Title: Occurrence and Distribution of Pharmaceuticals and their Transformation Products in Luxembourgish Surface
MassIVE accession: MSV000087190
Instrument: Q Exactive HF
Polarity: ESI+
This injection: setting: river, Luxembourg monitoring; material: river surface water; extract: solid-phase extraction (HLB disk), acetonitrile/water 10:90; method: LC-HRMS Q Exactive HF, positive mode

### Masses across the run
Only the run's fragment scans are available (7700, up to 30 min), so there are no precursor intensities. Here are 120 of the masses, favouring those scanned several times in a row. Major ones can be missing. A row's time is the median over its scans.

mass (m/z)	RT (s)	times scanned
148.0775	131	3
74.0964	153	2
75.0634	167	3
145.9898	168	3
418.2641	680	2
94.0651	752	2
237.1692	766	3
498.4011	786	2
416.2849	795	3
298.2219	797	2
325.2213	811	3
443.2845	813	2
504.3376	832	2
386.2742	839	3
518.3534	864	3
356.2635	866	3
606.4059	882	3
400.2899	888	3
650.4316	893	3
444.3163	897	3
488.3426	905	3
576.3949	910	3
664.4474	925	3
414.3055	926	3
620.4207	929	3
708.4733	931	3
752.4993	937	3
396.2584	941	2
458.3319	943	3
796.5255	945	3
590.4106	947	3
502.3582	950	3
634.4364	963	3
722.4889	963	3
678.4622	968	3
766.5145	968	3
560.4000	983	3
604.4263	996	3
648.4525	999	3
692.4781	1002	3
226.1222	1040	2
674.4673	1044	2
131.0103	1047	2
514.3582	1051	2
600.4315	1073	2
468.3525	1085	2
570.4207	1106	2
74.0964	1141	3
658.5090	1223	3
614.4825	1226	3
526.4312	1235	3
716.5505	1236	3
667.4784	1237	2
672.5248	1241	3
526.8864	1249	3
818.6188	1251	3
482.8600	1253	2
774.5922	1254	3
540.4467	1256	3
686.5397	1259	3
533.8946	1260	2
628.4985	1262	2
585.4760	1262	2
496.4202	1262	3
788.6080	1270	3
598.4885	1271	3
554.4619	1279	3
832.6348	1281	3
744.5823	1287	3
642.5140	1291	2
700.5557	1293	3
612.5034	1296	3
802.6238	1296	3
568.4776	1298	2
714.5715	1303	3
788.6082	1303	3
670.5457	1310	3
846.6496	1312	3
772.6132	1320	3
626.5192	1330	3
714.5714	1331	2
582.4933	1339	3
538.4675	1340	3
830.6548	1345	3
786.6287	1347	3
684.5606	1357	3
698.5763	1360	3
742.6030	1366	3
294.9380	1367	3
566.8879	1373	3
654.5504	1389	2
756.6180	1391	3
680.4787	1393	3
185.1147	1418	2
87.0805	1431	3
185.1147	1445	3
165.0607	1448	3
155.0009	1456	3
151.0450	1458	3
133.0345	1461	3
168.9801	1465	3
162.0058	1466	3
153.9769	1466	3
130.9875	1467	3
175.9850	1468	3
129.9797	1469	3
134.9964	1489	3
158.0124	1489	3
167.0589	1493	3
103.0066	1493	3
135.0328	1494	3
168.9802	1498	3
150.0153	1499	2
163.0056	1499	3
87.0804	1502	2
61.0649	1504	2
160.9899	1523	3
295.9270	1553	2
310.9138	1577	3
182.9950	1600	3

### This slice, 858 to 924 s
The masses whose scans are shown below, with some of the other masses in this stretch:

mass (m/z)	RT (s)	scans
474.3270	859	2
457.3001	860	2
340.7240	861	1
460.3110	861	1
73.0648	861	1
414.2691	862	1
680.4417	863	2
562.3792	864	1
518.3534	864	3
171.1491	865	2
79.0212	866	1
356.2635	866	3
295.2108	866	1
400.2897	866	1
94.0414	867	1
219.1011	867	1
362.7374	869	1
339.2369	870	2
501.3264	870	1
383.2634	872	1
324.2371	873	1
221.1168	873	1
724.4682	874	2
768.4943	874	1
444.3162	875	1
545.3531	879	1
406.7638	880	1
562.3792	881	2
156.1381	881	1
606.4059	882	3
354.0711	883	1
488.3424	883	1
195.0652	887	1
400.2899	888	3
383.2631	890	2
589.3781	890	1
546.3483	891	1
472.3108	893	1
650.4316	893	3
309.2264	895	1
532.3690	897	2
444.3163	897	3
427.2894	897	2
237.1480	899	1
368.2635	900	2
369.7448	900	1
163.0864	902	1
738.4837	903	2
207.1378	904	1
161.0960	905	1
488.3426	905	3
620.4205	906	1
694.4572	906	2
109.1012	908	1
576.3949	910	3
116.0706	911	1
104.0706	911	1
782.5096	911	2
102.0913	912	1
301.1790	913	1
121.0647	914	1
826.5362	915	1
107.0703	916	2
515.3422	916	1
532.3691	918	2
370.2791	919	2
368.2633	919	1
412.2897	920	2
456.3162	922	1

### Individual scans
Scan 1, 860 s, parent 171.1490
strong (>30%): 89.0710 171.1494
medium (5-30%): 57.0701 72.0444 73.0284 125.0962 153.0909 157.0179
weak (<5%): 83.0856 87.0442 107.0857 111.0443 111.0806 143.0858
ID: Tentatively 3-Cyclohexyl-1,1-dimethylurea, CN(C)C(=O)NC1CCCCC1 or a related isomer (C9H18N2O, [M+H]+).
Possible structures for C9H18N2O [M+H]+ (probability):
- 29% 3-Cyclohexyl-1,1-dimethylurea, CN(C)C(=O)NC1CCCCC1
- 71% none of these
Annotated peaks:
- 57.0701 C4H9+ (loss of C5H10N2O)
- 72.0444 C3H6NO+ (loss of C6H13N)
- 83.0856 C6H11+ (loss of C3H8N2O)
- 89.0710 C3H9N2O+ (loss of C6H10)
- 107.0857 C8H11+
- 111.0806 C7H11O+ (loss of C2H8N2)
- 125.0962 C8H13O+ (loss of CH6N2)
- 171.1494 C9H19N2O+ precursor

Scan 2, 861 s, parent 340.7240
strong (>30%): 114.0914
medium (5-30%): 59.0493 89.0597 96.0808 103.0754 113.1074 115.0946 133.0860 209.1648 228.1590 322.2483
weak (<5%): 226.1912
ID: Low-mass fragments fit 133.0860 C6H13O3+, 113.1074 C6H13N2+, 96.0808 C6H10N+, 89.0597 C4H9O2+, 59.0493 C3H7O+. Commonly read as 89.0597 (polyethylene glycol unit), though other structures fit.

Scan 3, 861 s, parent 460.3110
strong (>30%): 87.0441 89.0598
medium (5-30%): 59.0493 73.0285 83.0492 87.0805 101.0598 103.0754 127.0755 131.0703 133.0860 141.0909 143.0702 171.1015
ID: Tentatively OCCOCCOCCOCCOCCCCOCCOCCOCCOCCO or a related isomer (C20H42O10, [M+NH4]+).
Annotated peaks:
- 59.0493 C3H7O+
- 73.0285 C3H5O2+
- 83.0492 C5H7O+
- 87.0441 C4H7O2+
- 87.0805 C5H11O+
- 89.0598 C4H9O2+
- 101.0598 C5H9O2+
- 103.0754 C5H11O2+
- 127.0755 C7H11O2+
- 131.0703 C6H11O3+
- 133.0860 C6H13O3+
- 141.0909 C8H13O2+
- 143.0702 C7H11O3+
- 171.1015 C9H15O3+

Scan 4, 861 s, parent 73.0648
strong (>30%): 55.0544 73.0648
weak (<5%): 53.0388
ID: C4H9O+; most likely C4H8O as [M+H]+. No structure assigned. Likely class: Organooxygen compounds.
Possible structures for C4H8O [M+H]+ (probability):
- 47% Butanone, CCC(C)=O
- 11% 2-methylpropanal, CC(C)C=O
- 42% none of these
Annotated peaks:
- 55.0544 C4H7+ (loss of H2O)
- 73.0648 C4H9O+ precursor

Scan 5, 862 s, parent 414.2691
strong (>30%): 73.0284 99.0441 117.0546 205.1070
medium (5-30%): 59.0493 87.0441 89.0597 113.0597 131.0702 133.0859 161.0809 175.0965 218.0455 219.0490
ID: C18H40NO9+; most likely C18H36O9 as [M+NH4]+. No structure assigned. This scan alone may not settle the call.
Possible structures for C18H36O9 [M+NH4]+ (probability):
- 15% COC(=O)COCCOCCOCCOCCOCCOCCOC(C)C
- 6% CCOCCOCCOCCOCCOCCOCCOCCC(=O)OC
- 79% none of these
Annotated peaks:
- 59.0493 C3H7O+
- 73.0284 C3H5O2+
- 87.0441 C4H7O2+
- 89.0597 C4H9O2+
- 99.0441 C5H7O2+
- 113.0597 C6H9O2+
- 117.0546 C5H9O3+
- 131.0702 C6H11O3+
- 133.0859 C6H13O3+
- 161.0809 C7H13O4+
- 175.0965 C8H15O4+
- 205.1070 C9H17O5+
- 219.0490 C8H11O7+

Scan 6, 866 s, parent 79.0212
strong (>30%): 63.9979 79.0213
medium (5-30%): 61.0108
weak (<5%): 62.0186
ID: [M+H]+ of C2H6OS: Dimethyl sulfoxide, C[S+](C)[O-].
Possible structures for C2H6OS [M+H]+ (probability):
- 90% Dimethyl sulfoxide, C[S+](C)[O-]
- 10% none of these
Annotated peaks:
- 61.0108 C2H5S+ (loss of H2O)
- 79.0213 C2H7OS+ precursor

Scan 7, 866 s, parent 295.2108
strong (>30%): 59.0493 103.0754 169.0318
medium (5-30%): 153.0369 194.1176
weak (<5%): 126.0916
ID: C14H31O6+; most likely C14H30O6 as [M+H]+. No structure assigned. This scan alone may not settle the call.
Possible structures for C14H30O6 [M+H]+ (probability):
- 7% 1,4-bis[2-(2-methoxyethoxy)ethoxy]butane, COCCOCCOCCCCOCCOCCOC
- 6% CC(O)COC(C)COC(C)COC(C)COCCO (in silico)
- 87% none of these
Annotated peaks:
- 59.0493 C3H7O+
- 103.0754 C5H11O2+ (loss of C9H20O4)

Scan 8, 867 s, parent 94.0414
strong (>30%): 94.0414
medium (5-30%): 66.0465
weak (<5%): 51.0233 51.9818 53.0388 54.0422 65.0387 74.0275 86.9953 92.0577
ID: Precursor loses CO to 66.0465. Low-mass fragments fit 65.0387 C5H5+, 53.0388 C4H5+, 51.0233 C4H3+.

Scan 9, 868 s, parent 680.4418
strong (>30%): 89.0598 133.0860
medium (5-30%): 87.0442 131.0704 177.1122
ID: C30H66NO15+; most likely C30H62O15 as [M+NH4]+. No structure assigned.
Possible structures for C30H62O15 [M+NH4]+ (probability):
- 43% CCOCCOCCOCCOCCOCCOCCOCCOCCOCCOCCOCCOCCOCCOCCO
- 17% OCCOCCOCCOCCOCCOCCOCCCCOCCOCCOCCOCCOCCOCCOCCO
- 40% none of these
Annotated peaks:
- 87.0442 C4H7O2+
- 89.0598 C4H9O2+
- 131.0704 C6H11O3+
- 133.0860 C6H13O3+
- 177.1122 C8H17O4+

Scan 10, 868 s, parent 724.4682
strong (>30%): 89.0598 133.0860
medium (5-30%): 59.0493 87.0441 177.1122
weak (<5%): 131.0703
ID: Ion formula probably C32H70NO16+.
Possible structures for C32H66O16 [M+NH4]+ (probability):
- 11% OCCOCCOCCOCCOCCOCCOCCOCCCCOCCOCCOCCOCCOCCOCCOCCO (in silico)
- 4% CCOCCOCCOCCOCCOCCOCCOCCOCCOCCOCCOCCOCCOCCOCCOCCO
- 85% none of these
Annotated peaks:
- 59.0493 C3H7O+
- 87.0441 C4H7O2+
- 89.0598 C4H9O2+
- 131.0703 C6H11O3+
- 133.0860 C6H13O3+
- 177.1122 C8H17O4+

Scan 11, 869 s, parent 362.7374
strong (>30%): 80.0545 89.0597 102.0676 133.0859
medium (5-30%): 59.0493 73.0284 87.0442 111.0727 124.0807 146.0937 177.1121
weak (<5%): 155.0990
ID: Low-mass fragments fit 89.0597 C4H9O2+, 87.0442 C4H7O2+, 73.0284 C3H5O2+, 59.0493 C3H7O+. Commonly read as 89.0597 (polyethylene glycol unit), though other structures fit.

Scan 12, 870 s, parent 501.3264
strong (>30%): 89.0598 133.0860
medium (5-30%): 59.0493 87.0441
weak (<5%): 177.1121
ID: Ion formula probably C23H49O11+.
Annotated peaks:
- 59.0493 C3H7O+
- 87.0441 C4H7O2+
- 89.0598 C4H9O2+
- 133.0860 C6H13O3+
- 177.1121 C8H17O4+

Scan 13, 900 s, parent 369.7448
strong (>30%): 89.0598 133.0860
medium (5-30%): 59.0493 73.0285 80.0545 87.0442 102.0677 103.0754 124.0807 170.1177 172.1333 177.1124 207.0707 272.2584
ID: Low-mass fragments fit 133.0860 C6H13O3+, 103.0754 C5H11O2+, 89.0598 C4H9O2+, 87.0442 C4H7O2+, 73.0285 C3H5O2+, 59.0493 C3H7O+. Commonly read as 133.0860 (polyethylene glycol unit), 89.0598 (polyethylene glycol unit), though other structures fit.

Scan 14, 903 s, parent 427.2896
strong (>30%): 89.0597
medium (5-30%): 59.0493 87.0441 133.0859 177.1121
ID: C20H43O9+; most likely C20H42O9 as [M+H]+. No structure assigned.
Annotated peaks:
- 59.0493 C3H7O+
- 87.0441 C4H7O2+
- 89.0597 C4H9O2+
- 133.0859 C6H13O3+
- 177.1121 C8H17O4+

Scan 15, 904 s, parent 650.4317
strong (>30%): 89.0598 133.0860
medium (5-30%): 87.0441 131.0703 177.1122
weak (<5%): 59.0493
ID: C29H64NO14+; most likely C29H60O14 as [M+NH4]+. No structure assigned. Likely class: Organooxygen compounds.
Annotated peaks:
- 59.0493 C3H7O+
- 87.0441 C4H7O2+
- 89.0598 C4H9O2+
- 131.0703 C6H11O3+
- 133.0860 C6H13O3+
- 177.1122 C8H17O4+

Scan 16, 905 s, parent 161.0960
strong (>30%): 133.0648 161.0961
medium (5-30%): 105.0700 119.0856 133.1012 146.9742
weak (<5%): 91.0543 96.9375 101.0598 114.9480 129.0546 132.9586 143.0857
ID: Ion formula C11H13O+; adduct and structure open.
Annotated peaks:
- 91.0543 C7H7+ (loss of C4H6O)
- 105.0700 C8H9+ (loss of C3H4O)
- 119.0856 C9H11+ (loss of C2H2O)
- 133.0648 C9H9O+ (loss of C2H4)
- 133.1012 C10H13+ (loss of CO)
- 143.0857 C11H11+ (loss of H2O)
- 161.0961 C11H13O+ precursor

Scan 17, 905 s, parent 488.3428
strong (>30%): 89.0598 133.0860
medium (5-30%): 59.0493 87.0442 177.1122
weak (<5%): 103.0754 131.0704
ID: C22H50NO10+; most likely C22H46O10 as [M+NH4]+. No structure assigned.
Possible structures for C22H46O10 [M+NH4]+ (probability):
- 28% CCCOCCOCCOCCOCCOCCOCCOCCOCCOCCOC
- 11% COCCOCCOCCOCCOCCOCCOCCOCCOCCOC(C)C
- 61% none of these
Annotated peaks:
- 59.0493 C3H7O+
- 87.0442 C4H7O2+
- 89.0598 C4H9O2+
- 103.0754 C5H11O2+
- 131.0704 C6H11O3+
- 133.0860 C6H13O3+
- 177.1122 C8H17O4+

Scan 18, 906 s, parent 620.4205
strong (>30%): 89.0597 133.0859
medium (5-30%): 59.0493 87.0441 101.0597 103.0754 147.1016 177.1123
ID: C28H62NO13+; most likely C28H58O13 as [M+NH4]+. No structure assigned.
Annotated peaks:
- 59.0493 C3H7O+
- 87.0441 C4H7O2+
- 89.0597 C4H9O2+
- 101.0597 C5H9O2+
- 103.0754 C5H11O2+
- 133.0859 C6H13O3+
- 147.1016 C7H15O3+
- 177.1123 C8H17O4+

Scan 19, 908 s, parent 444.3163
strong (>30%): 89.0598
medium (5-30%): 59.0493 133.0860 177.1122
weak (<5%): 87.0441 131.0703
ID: Elutes with scan 14, and together they fit one molecule, C20H42O9, as [M+H]+ there and [M+NH4]+ here. That would make the ion C20H46NO9+.
Possible structures for C20H42O9 [M+NH4]+ (probability):
- 12% CC(O)COC(C)COC(C)COC(C)COCCOCCOCCOCCO (in silico)
- 9% CC(CO)OCC(C)OCC(C)OCC(C)OCCOCCOCCOCCO (in silico)
- 79% none of these
Annotated peaks:
- 59.0493 C3H7O+
- 87.0441 C4H7O2+
- 89.0598 C4H9O2+
- 131.0703 C6H11O3+
- 133.0860 C6H13O3+
- 177.1122 C8H17O4+

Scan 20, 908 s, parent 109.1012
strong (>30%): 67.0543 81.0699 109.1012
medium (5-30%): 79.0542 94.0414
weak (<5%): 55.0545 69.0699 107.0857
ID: Ion formula C8H13+; adduct and structure open.
Annotated peaks:
- 55.0545 C4H7+ (loss of C4H6)
- 67.0543 C5H7+ (loss of C3H6)
- 69.0699 C5H9+ (loss of C3H4)
- 79.0542 C6H7+ (loss of C2H6)
- 81.0699 C6H9+ (loss of C2H4)
- 109.1012 C8H13+ precursor

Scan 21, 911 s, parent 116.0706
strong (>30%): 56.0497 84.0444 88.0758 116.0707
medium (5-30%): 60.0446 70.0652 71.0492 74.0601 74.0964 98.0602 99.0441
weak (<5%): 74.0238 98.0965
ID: Ion formula C5H10NO2+; adduct and structure open.
Annotated peaks:
- 56.0497 C3H6N+ (loss of C2H4O2)
- 60.0446 C2H6NO+ (loss of C3H4O)
- 70.0652 C4H8N+ (loss of CH2O2)
- 71.0492 C4H7O+ (loss of CH3NO)
- 74.0238 C2H4NO2+ (loss of C3H6)
- 74.0601 C3H8NO+ (loss of C2H2O)
- 84.0444 C4H6NO+ (loss of CH4O)
- 88.0758 C4H10NO+ (loss of CO)
- 98.0602 C5H8NO+ (loss of H2O)
- 99.0441 C5H7O2+ (loss of NH3)
- 116.0707 C5H10NO2+ precursor

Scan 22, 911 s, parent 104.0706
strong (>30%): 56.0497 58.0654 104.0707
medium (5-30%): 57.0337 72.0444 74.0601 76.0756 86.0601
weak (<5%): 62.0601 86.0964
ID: Ion formula C4H10NO2+; adduct and structure open.
Annotated peaks:
- 56.0497 C3H6N+ (loss of CH4O2)
- 57.0337 C3H5O+ (loss of CH5NO)
- 58.0654 C3H8N+ (loss of CH2O2)
- 62.0601 C2H8NO+ (loss of C2H2O)
- 72.0444 C3H6NO+ (loss of CH4O)
- 74.0601 C3H8NO+ (loss of CH2O)
- 76.0756 C3H10NO+ (loss of CO)
- 86.0601 C4H8NO+ (loss of H2O)
- 104.0707 C4H10NO2+ precursor

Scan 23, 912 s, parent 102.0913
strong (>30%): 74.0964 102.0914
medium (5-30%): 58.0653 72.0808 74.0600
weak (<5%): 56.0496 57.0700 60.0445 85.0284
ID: Ion formula C5H12NO+; adduct and structure open.
Annotated peaks:
- 56.0496 C3H6N+ (loss of C2H6O)
- 57.0700 C4H9+ (loss of CH3NO)
- 58.0653 C3H8N+ (loss of C2H4O)
- 60.0445 C2H6NO+ (loss of C3H6)
- 72.0808 C4H10N+ (loss of CH2O)
- 74.0600 C3H8NO+ (loss of C2H4)
- 74.0964 C4H12N+ (loss of CO)
- 102.0914 C5H12NO+ precursor

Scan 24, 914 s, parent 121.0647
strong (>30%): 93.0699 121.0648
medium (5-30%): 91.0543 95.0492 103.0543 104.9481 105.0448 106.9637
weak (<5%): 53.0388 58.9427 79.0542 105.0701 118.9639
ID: Ion formula C8H9O+; adduct and structure open.
Annotated peaks:
- 53.0388 C4H5+ (loss of C4H4O)
- 79.0542 C6H7+ (loss of C2H2O)
- 91.0543 C7H7+ (loss of CH2O)
- 93.0699 C7H9+ (loss of CO)
- 95.0492 C6H7O+ (loss of C2H2)
- 103.0543 C8H7+ (loss of H2O)
- 121.0648 C8H9O+ precursor

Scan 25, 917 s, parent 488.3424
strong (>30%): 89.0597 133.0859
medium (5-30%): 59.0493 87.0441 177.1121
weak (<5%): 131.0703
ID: C22H50NO10+; most likely C22H46O10 as [M+NH4]+. No structure assigned. Likely class: Organooxygen compounds.
Possible structures for C22H46O10 [M+NH4]+ (probability):
- 28% CCCOCCOCCOCCOCCOCCOCCOCCOCCOCCOC
- 11% COCCOCCOCCOCCOCCOCCOCCOCCOCCOC(C)C
- 61% none of these
Annotated peaks:
- 59.0493 C3H7O+
- 87.0441 C4H7O2+
- 89.0597 C4H9O2+
- 131.0703 C6H11O3+
- 133.0859 C6H13O3+
- 177.1121 C8H17O4+

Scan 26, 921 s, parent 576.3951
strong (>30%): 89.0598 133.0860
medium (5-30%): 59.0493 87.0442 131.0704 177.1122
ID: C26H58NO12+; most likely C26H54O12 as [M+NH4]+. No structure assigned.
Possible structures for C26H54O12 [M+NH4]+ (probability):
- 21% COCCOCCOCCOCCOCCOCCOCCOCCOCCOCCOCCOC(C)C
- 9% CCCOCCOCCOCCOCCOCCOCCOCCOCCOCCOCCOCCOC
- 4% CCCOCCOCCOCCOCC(COCCOCCOCCOC)OCCOCCOCCOC
- 66% none of these
Annotated peaks:
- 59.0493 C3H7O+
- 87.0442 C4H7O2+
- 89.0598 C4H9O2+
- 131.0704 C6H11O3+
- 133.0860 C6H13O3+
- 177.1122 C8H17O4+

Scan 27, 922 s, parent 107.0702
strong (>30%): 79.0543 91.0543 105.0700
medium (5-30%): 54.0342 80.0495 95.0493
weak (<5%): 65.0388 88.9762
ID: Ion formula C4H11O3+; adduct and structure open. This scan alone may not settle the call.

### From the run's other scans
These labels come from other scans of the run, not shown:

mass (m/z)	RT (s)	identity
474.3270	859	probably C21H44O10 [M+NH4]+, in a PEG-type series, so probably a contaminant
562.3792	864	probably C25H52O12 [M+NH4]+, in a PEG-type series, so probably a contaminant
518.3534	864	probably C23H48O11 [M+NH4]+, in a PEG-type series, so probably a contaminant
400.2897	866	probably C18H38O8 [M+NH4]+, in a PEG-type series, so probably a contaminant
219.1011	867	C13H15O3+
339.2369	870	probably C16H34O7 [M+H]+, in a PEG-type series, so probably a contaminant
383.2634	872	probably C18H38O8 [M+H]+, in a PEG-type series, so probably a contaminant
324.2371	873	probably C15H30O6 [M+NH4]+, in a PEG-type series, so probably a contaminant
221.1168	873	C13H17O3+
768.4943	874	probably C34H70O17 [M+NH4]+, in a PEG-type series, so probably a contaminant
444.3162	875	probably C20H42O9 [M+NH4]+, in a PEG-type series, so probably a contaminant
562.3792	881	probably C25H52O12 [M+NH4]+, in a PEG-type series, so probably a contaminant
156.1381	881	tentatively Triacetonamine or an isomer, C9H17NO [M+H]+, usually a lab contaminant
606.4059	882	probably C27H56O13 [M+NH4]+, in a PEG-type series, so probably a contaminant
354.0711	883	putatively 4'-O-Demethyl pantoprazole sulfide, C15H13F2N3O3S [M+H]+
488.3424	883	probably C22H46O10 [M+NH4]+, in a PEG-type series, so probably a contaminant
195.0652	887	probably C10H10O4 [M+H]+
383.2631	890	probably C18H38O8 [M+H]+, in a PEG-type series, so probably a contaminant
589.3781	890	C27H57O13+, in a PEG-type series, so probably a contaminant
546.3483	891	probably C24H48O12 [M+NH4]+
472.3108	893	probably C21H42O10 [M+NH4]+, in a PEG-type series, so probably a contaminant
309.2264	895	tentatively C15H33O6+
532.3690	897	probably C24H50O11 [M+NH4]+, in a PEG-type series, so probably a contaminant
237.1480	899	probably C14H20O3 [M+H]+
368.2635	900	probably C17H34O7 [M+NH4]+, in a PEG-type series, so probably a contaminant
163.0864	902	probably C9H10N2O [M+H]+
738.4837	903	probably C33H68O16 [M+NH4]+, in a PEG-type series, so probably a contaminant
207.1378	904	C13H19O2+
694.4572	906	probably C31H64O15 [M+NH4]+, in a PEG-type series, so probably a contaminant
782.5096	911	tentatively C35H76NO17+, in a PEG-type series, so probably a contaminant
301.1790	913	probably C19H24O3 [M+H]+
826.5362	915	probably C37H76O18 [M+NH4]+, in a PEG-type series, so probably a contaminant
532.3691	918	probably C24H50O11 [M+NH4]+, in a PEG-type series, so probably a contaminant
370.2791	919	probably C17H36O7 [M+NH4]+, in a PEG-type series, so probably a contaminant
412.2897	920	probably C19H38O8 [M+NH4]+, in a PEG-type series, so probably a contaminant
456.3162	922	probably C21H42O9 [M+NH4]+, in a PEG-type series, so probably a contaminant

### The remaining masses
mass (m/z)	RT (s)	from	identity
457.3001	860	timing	probably [M+H]+ of the molecule that gives 474.3270 (C21H44O10), in a PEG-type series, so probably a contaminant
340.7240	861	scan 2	not assigned
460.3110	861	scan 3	tentatively OCCOCCOCCOCCOCCCCOCCOCCOCCOCCO or an isomer, C20H42O10 [M+NH4]+, usually a lab contaminant
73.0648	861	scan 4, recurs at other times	probably C4H8O [M+H]+ (perhaps background, or a peak's tail)
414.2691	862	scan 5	probably C18H36O9 [M+NH4]+
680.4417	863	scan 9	probably C30H62O15 [M+NH4]+, in a PEG-type series, so probably a contaminant
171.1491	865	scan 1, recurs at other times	tentatively 3-Cyclohexyl-1,1-dimethylurea or an isomer, C9H18N2O [M+H]+ (perhaps background, or a peak's tail)
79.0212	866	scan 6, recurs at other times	Dimethyl sulfoxide, C2H6OS [M+H]+, usually a lab contaminant (perhaps background, or a peak's tail)
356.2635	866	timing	probably [M+NH4]+ of the molecule that gives 339.2369 (C16H34O7), in a PEG-type series, so probably a contaminant
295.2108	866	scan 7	probably C14H30O6 [M+H]+, in a PEG-type series, so probably a contaminant
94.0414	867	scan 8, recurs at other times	not assigned (perhaps background, or a peak's tail)
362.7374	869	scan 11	not assigned
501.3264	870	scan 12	tentatively C23H49O11+, in a PEG-type series, so probably a contaminant
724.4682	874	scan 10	tentatively C32H70NO16+, in a PEG-type series, so probably a contaminant
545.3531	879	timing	probably [M+H]+ of the molecule that gives 562.3792 (C25H52O12), in a PEG-type series, so probably a contaminant
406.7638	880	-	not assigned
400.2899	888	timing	probably [M+NH4]+ of the molecule that gives 383.2631 (C18H38O8), in a PEG-type series, so probably a contaminant
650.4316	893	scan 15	probably C29H60O14 [M+NH4]+, in a PEG-type series, so probably a contaminant
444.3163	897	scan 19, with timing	probably [M+NH4]+ of the molecule that gives 427.2894 (C20H42O9), in a PEG-type series, so probably a contaminant
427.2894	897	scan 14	probably C20H42O9 [M+H]+, in a PEG-type series, so probably a contaminant
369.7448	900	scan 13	not assigned
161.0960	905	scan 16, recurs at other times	C11H13O+ (perhaps background, or a peak's tail)
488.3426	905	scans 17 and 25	probably C22H46O10 [M+NH4]+, in a PEG-type series, so probably a contaminant
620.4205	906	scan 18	probably C28H58O13 [M+NH4]+, in a PEG-type series, so probably a contaminant
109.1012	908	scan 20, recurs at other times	C8H13+ (perhaps background, or a peak's tail)
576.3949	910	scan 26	probably C26H54O12 [M+NH4]+, in a PEG-type series, so probably a contaminant
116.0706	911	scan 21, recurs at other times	C5H10NO2+ (perhaps background, or a peak's tail)
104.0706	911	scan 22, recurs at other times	C4H10NO2+ (perhaps background, or a peak's tail)
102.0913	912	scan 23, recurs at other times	C5H12NO+ (perhaps background, or a peak's tail)
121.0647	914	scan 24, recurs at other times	C8H9O+ (perhaps background, or a peak's tail)
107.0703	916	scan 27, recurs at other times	probably C4H11O3+ (perhaps background, or a peak's tail)
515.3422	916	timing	probably [M+H]+ of the molecule that gives 532.3691 (C24H50O11), in a PEG-type series, so probably a contaminant
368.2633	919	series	probably a PEG-type polymer or detergent, in a series with steps of C2H4O

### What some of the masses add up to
- At 859 s, 2 masses probably come from one molecule, C21H44O10, in a PEG-type series, so probably a contaminant: 474.3270 [M+NH4]+ and 457.3001 [M+H]+.
- At 870 s, 2 masses probably come from one molecule, C16H34O7, in a PEG-type series, so probably a contaminant: 339.2369 [M+H]+ and 356.2635 [M+NH4]+.
- At 881 s, 2 masses probably come from one molecule, C25H52O12, in a PEG-type series, so probably a contaminant: 562.3792 [M+NH4]+ and 545.3531 [M+H]+.
- At 890 s, 2 masses probably come from one molecule, C18H38O8, in a PEG-type series, so probably a contaminant: 383.2631 [M+H]+ and 400.2899 [M+NH4]+.
- At 897 s, 2 masses probably come from one molecule, C20H42O9, in a PEG-type series, so probably a contaminant: 427.2894 [M+H]+ and 444.3163 [M+NH4]+.
- At 918 s, 2 masses probably come from one molecule, C24H50O11, in a PEG-type series, so probably a contaminant: 532.3691 [M+NH4]+ and 515.3422 [M+H]+.